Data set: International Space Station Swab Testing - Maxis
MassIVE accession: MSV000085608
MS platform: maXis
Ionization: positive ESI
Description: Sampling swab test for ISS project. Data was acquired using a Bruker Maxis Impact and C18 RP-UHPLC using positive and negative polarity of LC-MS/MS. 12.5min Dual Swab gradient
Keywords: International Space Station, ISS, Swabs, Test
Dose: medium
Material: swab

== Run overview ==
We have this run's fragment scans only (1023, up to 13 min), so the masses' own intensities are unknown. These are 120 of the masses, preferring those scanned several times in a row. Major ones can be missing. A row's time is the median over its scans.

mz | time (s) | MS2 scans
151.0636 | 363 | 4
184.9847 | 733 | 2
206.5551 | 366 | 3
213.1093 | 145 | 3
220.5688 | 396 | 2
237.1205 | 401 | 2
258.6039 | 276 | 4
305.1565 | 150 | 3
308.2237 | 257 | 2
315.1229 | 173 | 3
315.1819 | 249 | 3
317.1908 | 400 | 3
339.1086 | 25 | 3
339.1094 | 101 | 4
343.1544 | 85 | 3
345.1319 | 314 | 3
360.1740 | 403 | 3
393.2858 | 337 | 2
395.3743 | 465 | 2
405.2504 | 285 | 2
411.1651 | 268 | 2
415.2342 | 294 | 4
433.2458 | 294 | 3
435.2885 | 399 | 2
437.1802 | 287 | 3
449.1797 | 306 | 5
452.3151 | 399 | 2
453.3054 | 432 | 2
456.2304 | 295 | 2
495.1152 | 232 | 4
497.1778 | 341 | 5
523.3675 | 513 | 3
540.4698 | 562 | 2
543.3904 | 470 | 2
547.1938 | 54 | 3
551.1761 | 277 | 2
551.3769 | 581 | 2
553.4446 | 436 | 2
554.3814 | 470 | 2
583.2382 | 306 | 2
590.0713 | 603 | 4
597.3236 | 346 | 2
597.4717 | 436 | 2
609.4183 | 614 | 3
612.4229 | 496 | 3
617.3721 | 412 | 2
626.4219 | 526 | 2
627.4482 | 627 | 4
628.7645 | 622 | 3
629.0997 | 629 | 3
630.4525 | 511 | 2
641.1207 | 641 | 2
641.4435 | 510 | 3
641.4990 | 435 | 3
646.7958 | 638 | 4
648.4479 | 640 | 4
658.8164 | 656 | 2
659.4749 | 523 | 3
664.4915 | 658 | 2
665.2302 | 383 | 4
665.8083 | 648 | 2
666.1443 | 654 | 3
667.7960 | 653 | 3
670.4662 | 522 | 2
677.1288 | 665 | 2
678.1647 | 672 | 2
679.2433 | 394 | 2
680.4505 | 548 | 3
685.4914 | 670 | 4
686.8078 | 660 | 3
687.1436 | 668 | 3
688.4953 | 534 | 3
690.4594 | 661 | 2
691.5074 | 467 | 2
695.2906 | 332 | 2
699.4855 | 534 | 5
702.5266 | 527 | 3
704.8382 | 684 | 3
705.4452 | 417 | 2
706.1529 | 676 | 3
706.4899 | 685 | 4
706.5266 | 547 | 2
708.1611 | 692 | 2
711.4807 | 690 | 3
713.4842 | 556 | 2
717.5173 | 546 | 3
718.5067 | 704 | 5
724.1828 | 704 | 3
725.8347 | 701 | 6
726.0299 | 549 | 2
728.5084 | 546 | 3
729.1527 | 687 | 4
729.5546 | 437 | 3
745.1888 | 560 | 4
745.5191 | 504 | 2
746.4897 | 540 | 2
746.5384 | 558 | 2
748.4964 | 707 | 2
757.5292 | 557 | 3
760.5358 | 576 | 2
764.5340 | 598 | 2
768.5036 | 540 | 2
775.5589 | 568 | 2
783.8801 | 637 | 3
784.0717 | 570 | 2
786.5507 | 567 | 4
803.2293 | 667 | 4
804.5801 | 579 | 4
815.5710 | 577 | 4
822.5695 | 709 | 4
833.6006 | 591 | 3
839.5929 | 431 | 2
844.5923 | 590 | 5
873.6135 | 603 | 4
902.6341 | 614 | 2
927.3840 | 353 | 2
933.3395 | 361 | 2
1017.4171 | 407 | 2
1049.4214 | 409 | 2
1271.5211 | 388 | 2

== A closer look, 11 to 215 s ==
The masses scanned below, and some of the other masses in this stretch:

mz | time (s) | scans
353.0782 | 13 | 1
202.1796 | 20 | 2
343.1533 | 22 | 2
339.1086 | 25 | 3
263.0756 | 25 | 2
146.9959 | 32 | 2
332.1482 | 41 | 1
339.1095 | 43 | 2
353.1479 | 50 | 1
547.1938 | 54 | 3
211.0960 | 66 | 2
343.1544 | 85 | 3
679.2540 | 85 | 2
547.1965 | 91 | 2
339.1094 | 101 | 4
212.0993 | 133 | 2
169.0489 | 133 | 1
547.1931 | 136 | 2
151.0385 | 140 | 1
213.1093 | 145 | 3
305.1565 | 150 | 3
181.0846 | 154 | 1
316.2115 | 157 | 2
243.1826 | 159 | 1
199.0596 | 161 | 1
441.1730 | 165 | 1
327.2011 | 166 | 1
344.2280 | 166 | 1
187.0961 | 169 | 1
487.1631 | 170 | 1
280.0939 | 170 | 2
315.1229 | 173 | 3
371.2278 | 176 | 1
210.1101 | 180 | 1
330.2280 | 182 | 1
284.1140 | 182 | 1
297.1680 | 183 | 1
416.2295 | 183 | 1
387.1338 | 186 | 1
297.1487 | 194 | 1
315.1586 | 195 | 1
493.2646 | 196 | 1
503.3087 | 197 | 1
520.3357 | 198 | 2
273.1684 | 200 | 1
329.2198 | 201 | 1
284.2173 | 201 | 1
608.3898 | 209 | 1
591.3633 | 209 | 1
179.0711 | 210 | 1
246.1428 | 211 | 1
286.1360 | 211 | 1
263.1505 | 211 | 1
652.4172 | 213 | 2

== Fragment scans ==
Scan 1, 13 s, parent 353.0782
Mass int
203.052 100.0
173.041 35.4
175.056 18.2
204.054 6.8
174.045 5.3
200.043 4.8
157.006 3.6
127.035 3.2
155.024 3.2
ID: Ranked ion formulas (unconfirmed): C15H17N2O6S+ 0.08. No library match.

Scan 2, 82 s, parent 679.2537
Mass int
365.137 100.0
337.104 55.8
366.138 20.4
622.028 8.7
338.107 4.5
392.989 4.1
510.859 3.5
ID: Ranked ion formulas (unconfirmed): C40H39O10+ 0.12. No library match.

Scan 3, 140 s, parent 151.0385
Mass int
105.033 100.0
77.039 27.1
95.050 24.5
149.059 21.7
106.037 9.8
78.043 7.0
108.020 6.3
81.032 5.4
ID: Best ion formula, uncertain: C8H7O3+. This ion alone may not settle the call. (p = 0.62).
Peak assignments:
- 105.033 C7H5O+ (CH2O2 lost)
- 95.050 C6H7O+ (C2O2 lost)
- 81.032 C5H5O+ (C3H2O2 lost)
- 77.039 C6H5+ (C2H2O3 lost)

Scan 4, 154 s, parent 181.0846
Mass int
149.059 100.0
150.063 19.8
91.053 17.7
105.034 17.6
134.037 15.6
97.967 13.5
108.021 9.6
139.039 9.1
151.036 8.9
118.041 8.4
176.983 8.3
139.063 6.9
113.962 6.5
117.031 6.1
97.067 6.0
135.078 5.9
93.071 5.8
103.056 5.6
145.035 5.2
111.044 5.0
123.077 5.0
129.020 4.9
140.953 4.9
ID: Best ion formula, uncertain: C10H13O3+. (p = 0.79).
Peak assignments:
- 149.059 C9H9O2+ (CH4O lost)
- 139.039 C7H7O3+ (C3H6 lost)
- 111.044 C6H7O2+ (C4H6O lost)
- 105.034 C7H5O+ (C3H8O2 lost)
- 103.056 C8H7+ (C2H6O3 lost)
- 97.067 C6H9O+ (C4H4O2 lost)
- 93.071 C7H9+ (C3H4O3 lost)
- 91.053 C7H7+ (C3H6O3 lost)

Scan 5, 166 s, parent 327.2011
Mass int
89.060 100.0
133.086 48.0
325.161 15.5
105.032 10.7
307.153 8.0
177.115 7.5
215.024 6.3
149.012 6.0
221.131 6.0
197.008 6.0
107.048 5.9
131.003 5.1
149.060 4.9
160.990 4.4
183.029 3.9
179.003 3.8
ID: C14H30O8, seen as [M+H]+; assigned to heptaethylene glycol, OCCOCCOCCOCCOCCOCCOCCO. (p = 0.95). Class: Organooxygen compounds.
Structure candidates for C14H30O8 [M+H]+, most likely first:
- heptaethylene glycol, OCCOCCOCCOCCOCCOCCOCCO: 95%
- something else: 5%
Peak assignments:
- 177.115 C8H17O4+
- 149.060 C9H9O2+
- 133.086 C6H13O3+
- 107.048 C7H7O+
- 105.032 C7H5O+
- 89.060 C4H9O2+

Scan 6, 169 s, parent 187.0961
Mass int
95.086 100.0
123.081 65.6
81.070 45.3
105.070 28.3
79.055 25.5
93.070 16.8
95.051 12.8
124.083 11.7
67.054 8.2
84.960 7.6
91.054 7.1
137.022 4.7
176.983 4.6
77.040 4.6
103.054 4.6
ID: C9H15O4+; most likely C9H14O4 as [M+H]+. No structure assigned. (p = 0.98).
Peak assignments:
- 123.081 C8H11O+ (CH2O2 + H2O lost)
- 105.070 C8H9+
- 103.054 C8H7+
- 95.086 C7H11+ (C2H4O4 lost)
- 95.051 C6H7O+ (C3H8O3 lost)
- 93.070 C7H9+ (C2H6O4 lost)
- 91.054 C7H7+
- 81.070 C6H9+
- 79.055 C6H7+
- 77.040 C6H5+
- 67.054 C5H7+

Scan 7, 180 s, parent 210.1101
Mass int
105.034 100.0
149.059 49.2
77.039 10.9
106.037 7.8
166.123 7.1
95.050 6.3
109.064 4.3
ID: Best ion formula, uncertain: C11H16NO3+. A better scan would help confirm this. (p = 0.84).
Peak assignments:
- 166.123 C10H16NO+ (CO2 lost)
- 149.059 C9H9O2+ (C2H7NO lost)
- 109.064 C7H9O+
- 105.034 C7H5O+
- 95.050 C6H7O+
- 77.039 C6H5+

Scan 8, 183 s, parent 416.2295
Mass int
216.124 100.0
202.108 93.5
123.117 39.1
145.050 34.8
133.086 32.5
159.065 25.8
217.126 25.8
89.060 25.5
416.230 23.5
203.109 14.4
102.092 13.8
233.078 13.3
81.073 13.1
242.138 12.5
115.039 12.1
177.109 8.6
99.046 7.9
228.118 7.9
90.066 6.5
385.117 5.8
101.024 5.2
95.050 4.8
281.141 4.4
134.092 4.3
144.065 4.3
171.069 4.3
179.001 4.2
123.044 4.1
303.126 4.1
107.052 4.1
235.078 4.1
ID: C20H34NO8+; most likely C20H33NO8 as [M+H]+. No structure assigned. (p = 0.94).
Peak assignments:
- 416.230 precursor
- 303.126 C17H19O5+
- 281.141 C15H21O5+
- 242.138 C12H20NO4+
- 216.124 C10H18NO4+
- 202.108 C9H16NO4+
- 159.065 C7H11O4+
- 145.050 C6H9O4+
- 144.065 C6H10NO3+
- 133.086 C6H13O3+
- 123.117 C9H15+
- 123.044 C7H7O2+
- 115.039 C5H7O3+
- 102.092 C5H12NO+
- 101.024 C4H5O3+
- 99.046 C5H7O2+
- 95.050 C6H7O+
- 89.060 C4H9O2+

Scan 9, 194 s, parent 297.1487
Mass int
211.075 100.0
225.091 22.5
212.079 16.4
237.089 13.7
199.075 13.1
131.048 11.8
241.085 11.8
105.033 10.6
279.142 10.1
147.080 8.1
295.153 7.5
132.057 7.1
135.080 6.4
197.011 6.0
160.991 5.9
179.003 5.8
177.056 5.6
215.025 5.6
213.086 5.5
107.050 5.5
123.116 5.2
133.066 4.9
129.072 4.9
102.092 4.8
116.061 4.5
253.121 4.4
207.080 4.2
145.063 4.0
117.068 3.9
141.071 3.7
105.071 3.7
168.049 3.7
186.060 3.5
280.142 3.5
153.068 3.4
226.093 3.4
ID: Composition C19H21O3+; not identified further. (p = 0.99).
Peak assignments:
- 279.142 C19H19O2+ (H2O lost)
- 253.121 C17H17O2+ (C2H4O lost)
- 241.085 C15H13O3+ (C4H8 lost)
- 237.089 C16H13O2+ (C3H8O lost)
- 225.091 C15H13O2+ (C4H8O lost)
- 211.075 C14H11O2+ (C5H10O lost)
- 207.080 C15H11O+ (C4H10O2 lost)
- 199.075 C13H11O2+ (C6H10O lost)
- 177.056 C10H9O3+
- 147.080 C10H11O+
- 135.080 C9H11O+
- 133.066 C9H9O+
- 131.048 C9H7O+
- 129.072 C10H9+
- 123.116 C9H15+
- 107.050 C7H7O+
- 105.033 C7H5O+

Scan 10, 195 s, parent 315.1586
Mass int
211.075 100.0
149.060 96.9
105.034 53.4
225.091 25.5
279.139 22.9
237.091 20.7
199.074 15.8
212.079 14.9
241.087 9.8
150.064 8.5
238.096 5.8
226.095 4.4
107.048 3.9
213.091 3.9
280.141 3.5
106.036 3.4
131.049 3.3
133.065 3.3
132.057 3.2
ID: [M+H]+ of C19H22O4; a weak lead is Oc1ccc2cc1Oc1ccc(cc1)CCC(O)CC(O)CC2 or something close to it. (p = 0.50).
Structure candidates for C19H22O4 [M+H]+, most likely first:
- Oc1ccc2cc1Oc1ccc(cc1)CCC(O)CC(O)CC2: 12%
- something else: 88%
Peak assignments:
- 279.139 C19H19O2+ (2 H2O lost)
- 241.087 C15H13O3+ (C4H10O lost)
- 237.091 C16H13O2+
- 225.091 C15H13O2+ (C4H10O2 lost)
- 211.075 C14H11O2+
- 199.074 C13H11O2+
- 149.060 C9H9O2+
- 105.034 C7H5O+

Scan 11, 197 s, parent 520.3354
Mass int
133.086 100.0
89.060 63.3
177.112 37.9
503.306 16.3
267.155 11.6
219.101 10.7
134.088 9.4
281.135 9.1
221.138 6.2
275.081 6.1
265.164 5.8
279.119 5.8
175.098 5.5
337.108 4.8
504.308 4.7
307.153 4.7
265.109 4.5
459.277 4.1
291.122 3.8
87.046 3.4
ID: Formula C22H46O12, ion [M+NH4]+. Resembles undecaethylene glycol (OCCOCCOCCOCCOCCOCCOCCOCCOCCOCCOCCO) but not peak for peak; possibly an isomer. Compound class: Organic oxygen compounds > Organooxygen compounds.
Peak assignments:
- 503.306 C22H47O12+ (NH3 lost)
- 221.138 C10H21O5+
- 177.112 C8H17O4+
- 175.098 C8H15O4+
- 133.086 C6H13O3+
- 89.060 C4H9O2+
- 87.046 C4H7O2+

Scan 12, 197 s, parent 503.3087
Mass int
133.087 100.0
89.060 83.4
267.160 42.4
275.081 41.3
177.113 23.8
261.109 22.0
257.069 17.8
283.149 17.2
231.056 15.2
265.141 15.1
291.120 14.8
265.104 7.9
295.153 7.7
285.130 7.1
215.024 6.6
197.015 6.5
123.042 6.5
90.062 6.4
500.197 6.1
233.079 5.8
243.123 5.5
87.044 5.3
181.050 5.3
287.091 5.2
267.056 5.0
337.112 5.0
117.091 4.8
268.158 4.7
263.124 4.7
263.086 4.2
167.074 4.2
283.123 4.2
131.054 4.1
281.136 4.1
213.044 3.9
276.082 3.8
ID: Elutes with scan 11, and together they fit one molecule, C22H46O12, as [M+NH4]+ there and [M+H]+ here. Likely undecaethylene glycol, OCCOCCOCCOCCOCCOCCOCCOCCOCCOCCOCCO (C22H46O12, [M+H]+). (p = 0.83). Class: Organooxygen compounds.
Structure candidates for C22H46O12 [M+H]+, most likely first:
- undecaethylene glycol, OCCOCCOCCOCCOCCOCCOCCOCCOCCOCCOCCO: 83%
- something else: 17%
Peak assignments:
- 267.160 C15H23O4+
- 257.069 C11H13O7+
- 243.123 C12H19O5+
- 233.079 C13H13O4+
- 181.050 C9H9O4+
- 177.113 C8H17O4+
- 133.087 C6H13O3+
- 117.091 C6H13O2+
- 89.060 C4H9O2+
- 87.044 C4H7O2+

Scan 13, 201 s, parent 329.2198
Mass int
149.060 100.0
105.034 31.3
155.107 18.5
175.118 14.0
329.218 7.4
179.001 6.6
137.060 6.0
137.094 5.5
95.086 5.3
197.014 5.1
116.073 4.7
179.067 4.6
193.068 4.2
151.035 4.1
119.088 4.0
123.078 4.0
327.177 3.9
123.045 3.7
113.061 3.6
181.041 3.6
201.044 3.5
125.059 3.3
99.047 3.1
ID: Best ion formula, uncertain: C15H29N4O4+. (p = 0.71).
Structure candidates for C15H28N4O4 [M+H]+, most likely first:
- CCCCCC(=O)CCC(=O)NC(CCCNC(=N)N)C(=O)O (in silico): 15%
- something else: 85%
Peak assignments:
- 329.218 precursor
- 175.118 C6H15N4O2+
- 155.107 C9H15O2+
- 149.060 C9H9O2+
- 137.094 C4H13N2O3+
- 137.060 C8H9O2+
- 105.034 C7H5O+
- 95.086 C7H11+

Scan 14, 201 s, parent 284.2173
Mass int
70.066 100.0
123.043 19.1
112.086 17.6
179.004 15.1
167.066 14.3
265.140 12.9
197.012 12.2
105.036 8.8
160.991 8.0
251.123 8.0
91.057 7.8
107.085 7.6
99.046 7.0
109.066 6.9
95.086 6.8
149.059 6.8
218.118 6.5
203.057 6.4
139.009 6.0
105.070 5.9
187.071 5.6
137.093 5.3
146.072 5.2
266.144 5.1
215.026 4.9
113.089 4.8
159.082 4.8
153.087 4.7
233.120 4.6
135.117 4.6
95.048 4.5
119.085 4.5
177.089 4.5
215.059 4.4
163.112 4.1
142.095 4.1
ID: Fragments with one fitting formula: 95.086 C7H11+, 70.066 C4H8N+. No formula scored well. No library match.

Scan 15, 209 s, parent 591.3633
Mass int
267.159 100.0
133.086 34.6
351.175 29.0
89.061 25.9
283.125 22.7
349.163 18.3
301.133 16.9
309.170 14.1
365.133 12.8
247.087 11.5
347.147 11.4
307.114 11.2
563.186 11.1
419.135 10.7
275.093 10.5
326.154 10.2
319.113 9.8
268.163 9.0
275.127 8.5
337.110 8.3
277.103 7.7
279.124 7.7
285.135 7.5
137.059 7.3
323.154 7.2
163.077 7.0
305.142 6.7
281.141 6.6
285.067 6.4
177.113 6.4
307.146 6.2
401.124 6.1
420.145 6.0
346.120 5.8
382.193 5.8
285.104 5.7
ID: Likely HO-PEG13-OH, OCCOCCOCCOCCOCCOCCOCCOCCOCCOCCOCCOCCOCCO (C26H54O14, [M+H]+). (p = 0.71). Class: Organooxygen compounds. A better scan would help confirm this.
Structure candidates for C26H54O14 [M+H]+, most likely first:
- HO-PEG13-OH, OCCOCCOCCOCCOCCOCCOCCOCCOCCOCCOCCOCCOCCO: 71%
- something else: 29%
Peak assignments:
- 365.133 C11H25O13+
- 309.170 C17H25O5+
- 305.142 C17H21O5+
- 285.135 C14H21O6+
- 281.141 C15H21O5+
- 279.124 C15H19O5+
- 275.127 C16H19O4+
- 275.093 C15H15O5+
- 267.159 C15H23O4+
- 177.113 C8H17O4+
- 163.077 C10H11O2+
- 137.059 C8H9O2+
- 133.086 C6H13O3+
- 89.061 C4H9O2+

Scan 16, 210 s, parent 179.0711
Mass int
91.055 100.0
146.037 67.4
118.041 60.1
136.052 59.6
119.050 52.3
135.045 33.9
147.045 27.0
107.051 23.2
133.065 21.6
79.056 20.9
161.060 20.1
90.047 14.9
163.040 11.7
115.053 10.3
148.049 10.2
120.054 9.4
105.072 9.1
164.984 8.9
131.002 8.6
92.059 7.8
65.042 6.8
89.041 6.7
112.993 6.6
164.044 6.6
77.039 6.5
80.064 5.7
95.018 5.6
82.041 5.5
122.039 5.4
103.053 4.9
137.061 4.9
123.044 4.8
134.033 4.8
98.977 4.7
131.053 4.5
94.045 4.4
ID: C10H11O3+; most likely C10H10O3 as [M+H]+. No structure assigned. (p = 0.93).
Structure candidates for C10H10O3 [M+H]+, most likely first:
- Coniferyl aldehyde, COc1cc(C=CC=O)ccc1O: 15%
- 3-(3-hydroxy-4-methoxyphenyl)prop-2-enal, COc1ccc(C=CC=O)cc1O: 14%
- 3-(2-hydroxy-3-methoxyphenyl)prop-2-enal, COc1cccc(C=CC=O)c1O: 5%
- 3-(3-hydroxy-2-methoxyphenyl)prop-2-enal, COc1c(O)cccc1C=CC=O: 4%
- something else: 62%
Peak assignments:
- 163.040 C9H7O3+ (CH4 lost)
- 161.060 C10H9O2+ (H2O lost)
- 147.045 C9H7O2+ (CH4O lost)
- 137.061 C8H9O2+ (C2H2O lost)
- 135.045 C8H7O2+ (C2H4O lost)
- 133.065 C9H9O+ (CH2O2 lost)
- 123.044 C7H7O2+ (C3H4O lost)
- 119.050 C8H7O+ (C2H4O2 lost)
- 115.053 C9H7+ (CH2O2 + H2O lost)
- 107.051 C7H7O+ (C3H4O2 lost)
- 105.072 C8H9+ (C2H2O3 lost)
- 103.053 C8H7+ (C2H4O3 lost)
- 91.055 C7H7+ (C3H4O3 lost)
- 79.056 C6H7+
- 77.039 C6H5+

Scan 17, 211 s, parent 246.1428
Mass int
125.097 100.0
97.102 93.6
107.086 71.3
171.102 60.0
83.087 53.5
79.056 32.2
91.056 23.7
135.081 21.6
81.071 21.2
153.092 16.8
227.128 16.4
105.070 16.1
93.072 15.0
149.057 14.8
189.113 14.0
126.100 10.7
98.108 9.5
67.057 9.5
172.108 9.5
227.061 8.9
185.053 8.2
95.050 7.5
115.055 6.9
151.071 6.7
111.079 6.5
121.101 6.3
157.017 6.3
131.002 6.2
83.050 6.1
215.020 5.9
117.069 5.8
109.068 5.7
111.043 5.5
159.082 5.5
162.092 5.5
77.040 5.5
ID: No formula scored well. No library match.

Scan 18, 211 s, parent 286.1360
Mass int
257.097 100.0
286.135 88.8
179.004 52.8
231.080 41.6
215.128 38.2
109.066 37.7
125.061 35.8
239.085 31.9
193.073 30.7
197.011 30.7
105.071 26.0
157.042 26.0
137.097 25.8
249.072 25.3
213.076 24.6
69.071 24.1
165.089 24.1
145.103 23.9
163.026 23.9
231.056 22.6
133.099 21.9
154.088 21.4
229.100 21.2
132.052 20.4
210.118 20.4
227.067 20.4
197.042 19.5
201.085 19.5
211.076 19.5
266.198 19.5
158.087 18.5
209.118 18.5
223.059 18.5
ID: Fragments with one fitting formula: 154.088 C8H12NO2+, 69.071 C5H9+. No formula scored well. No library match.

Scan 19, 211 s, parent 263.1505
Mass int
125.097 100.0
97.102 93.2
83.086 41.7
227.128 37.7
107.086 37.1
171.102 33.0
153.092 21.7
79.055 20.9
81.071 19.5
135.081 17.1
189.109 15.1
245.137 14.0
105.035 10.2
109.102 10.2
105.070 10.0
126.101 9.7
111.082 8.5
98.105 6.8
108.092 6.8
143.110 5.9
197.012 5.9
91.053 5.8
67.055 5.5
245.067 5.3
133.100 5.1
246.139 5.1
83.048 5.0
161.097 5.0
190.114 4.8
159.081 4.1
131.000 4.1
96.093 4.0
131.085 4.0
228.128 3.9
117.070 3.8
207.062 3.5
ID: [M+H]+ of C12H22O6. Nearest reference: MG 9:1;O2; the fit is partial.
Peak assignments:
- 245.137 C12H21O5+ (H2O lost)
- 227.128 C12H19O4+ (2 H2O lost)
- 171.102 C9H15O3+ (C3H8O3 lost)
- 153.092 C9H13O2+
- 135.081 C9H11O+
- 125.097 C8H13O+
- 117.070 C9H9+
- 111.082 C7H11O+
- 109.102 C8H13+
- 107.086 C8H11+
- 97.102 C7H13+
- 91.053 C7H7+
- 83.086 C6H11+
- 83.048 C5H7O+
- 81.071 C6H9+
- 79.055 C6H7+
- 67.055 C5H7+

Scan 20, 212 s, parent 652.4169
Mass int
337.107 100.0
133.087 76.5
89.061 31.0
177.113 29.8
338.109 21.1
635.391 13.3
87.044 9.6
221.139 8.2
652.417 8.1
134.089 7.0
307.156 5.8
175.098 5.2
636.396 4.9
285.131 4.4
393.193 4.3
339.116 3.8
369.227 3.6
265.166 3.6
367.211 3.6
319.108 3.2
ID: Composition C28H62NO15+; not identified further. (p = 0.98). Class: Organooxygen compounds.
Peak assignments:
- 652.417 precursor
- 635.391 C28H59O15+ (NH3 lost)
- 307.156 C17H23O5+
- 221.139 C10H21O5+
- 177.113 C8H17O4+
- 175.098 C8H15O4+
- 133.087 C6H13O3+
- 89.061 C4H9O2+
- 87.044 C4H7O2+

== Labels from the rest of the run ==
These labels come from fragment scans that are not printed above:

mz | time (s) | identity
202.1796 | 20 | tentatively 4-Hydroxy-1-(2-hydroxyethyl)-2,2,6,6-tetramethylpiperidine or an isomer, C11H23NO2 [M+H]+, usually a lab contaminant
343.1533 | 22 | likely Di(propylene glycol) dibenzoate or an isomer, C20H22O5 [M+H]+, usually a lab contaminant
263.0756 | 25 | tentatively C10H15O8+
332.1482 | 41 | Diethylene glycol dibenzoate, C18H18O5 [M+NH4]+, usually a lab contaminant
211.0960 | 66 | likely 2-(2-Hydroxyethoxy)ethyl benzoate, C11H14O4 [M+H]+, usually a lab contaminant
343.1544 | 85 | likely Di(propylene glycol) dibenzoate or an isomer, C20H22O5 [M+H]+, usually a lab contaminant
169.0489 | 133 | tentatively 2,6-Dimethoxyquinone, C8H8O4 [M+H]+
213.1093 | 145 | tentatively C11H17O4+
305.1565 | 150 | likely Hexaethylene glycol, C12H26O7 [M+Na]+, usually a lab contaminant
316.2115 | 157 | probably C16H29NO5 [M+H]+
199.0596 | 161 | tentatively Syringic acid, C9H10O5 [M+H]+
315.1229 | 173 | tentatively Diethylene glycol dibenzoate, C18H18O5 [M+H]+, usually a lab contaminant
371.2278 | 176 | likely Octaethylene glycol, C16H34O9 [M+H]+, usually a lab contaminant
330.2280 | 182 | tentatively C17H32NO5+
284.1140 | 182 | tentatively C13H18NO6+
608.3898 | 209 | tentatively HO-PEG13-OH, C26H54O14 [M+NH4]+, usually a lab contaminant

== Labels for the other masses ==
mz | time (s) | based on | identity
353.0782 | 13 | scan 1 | not assigned
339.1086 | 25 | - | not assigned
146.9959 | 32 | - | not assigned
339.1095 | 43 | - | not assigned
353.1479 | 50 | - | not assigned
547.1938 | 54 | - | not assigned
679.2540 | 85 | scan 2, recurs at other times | not assigned (perhaps background, or a peak's tail)
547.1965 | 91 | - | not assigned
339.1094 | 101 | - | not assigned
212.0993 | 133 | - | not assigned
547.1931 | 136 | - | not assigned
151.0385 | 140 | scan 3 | tentatively C8H7O3+
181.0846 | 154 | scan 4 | tentatively C10H13O3+
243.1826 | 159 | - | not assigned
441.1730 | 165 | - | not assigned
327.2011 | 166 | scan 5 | heptaethylene glycol, C14H30O8 [M+H]+, usually a lab contaminant
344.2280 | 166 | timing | probably [M+NH4]+ of the molecule that gives 327.2011 (heptaethylene glycol), usually a lab contaminant
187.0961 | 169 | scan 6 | probably C9H14O4 [M+H]+
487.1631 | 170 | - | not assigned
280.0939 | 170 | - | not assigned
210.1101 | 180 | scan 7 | tentatively C11H16NO3+
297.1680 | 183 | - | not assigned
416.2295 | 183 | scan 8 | probably C20H33NO8 [M+H]+
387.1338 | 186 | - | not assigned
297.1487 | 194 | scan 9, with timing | probably [M+H-H2O]+ of the molecule that gives 315.1586 (tentatively Oc1ccc2cc1Oc1ccc(cc1)CCC(O)CC(O)CC2 or an isomer)
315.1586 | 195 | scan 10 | tentatively Oc1ccc2cc1Oc1ccc(cc1)CCC(O)CC(O)CC2 or an isomer, C19H22O4 [M+H]+
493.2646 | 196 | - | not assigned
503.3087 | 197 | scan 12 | likely undecaethylene glycol, C22H46O12 [M+H]+, usually a lab contaminant
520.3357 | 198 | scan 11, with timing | probably [M+NH4]+ of the molecule that gives 503.3087 (likely undecaethylene glycol), usually a lab contaminant
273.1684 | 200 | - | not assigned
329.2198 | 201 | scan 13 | tentatively C15H29N4O4+
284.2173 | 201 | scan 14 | not assigned
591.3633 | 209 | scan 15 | likely HO-PEG13-OH, C26H54O14 [M+H]+, usually a lab contaminant
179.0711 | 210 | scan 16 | probably C10H10O3 [M+H]+
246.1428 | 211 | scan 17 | not assigned
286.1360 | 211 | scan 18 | not assigned
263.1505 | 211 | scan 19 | tentatively MG 9:1;O2 or an isomer, C12H22O6 [M+H]+
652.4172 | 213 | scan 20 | C28H62NO15+

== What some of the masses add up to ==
- At 166 s, 2 masses probably come from one molecule, heptaethylene glycol (C14H30O8), usually a lab contaminant: 327.2011 [M+H]+ and 344.2280 [M+NH4]+.
- At 195 s, 2 masses probably come from one molecule, tentatively Oc1ccc2cc1Oc1ccc(cc1)CCC(O)CC(O)CC2 or an isomer (C19H22O4): 315.1586 [M+H]+ and 297.1487 [M+H-H2O]+.
- At 197 s, 2 masses probably come from one molecule, likely undecaethylene glycol (C22H46O12), usually a lab contaminant: 503.3087 [M+H]+ and 520.3357 [M+NH4]+.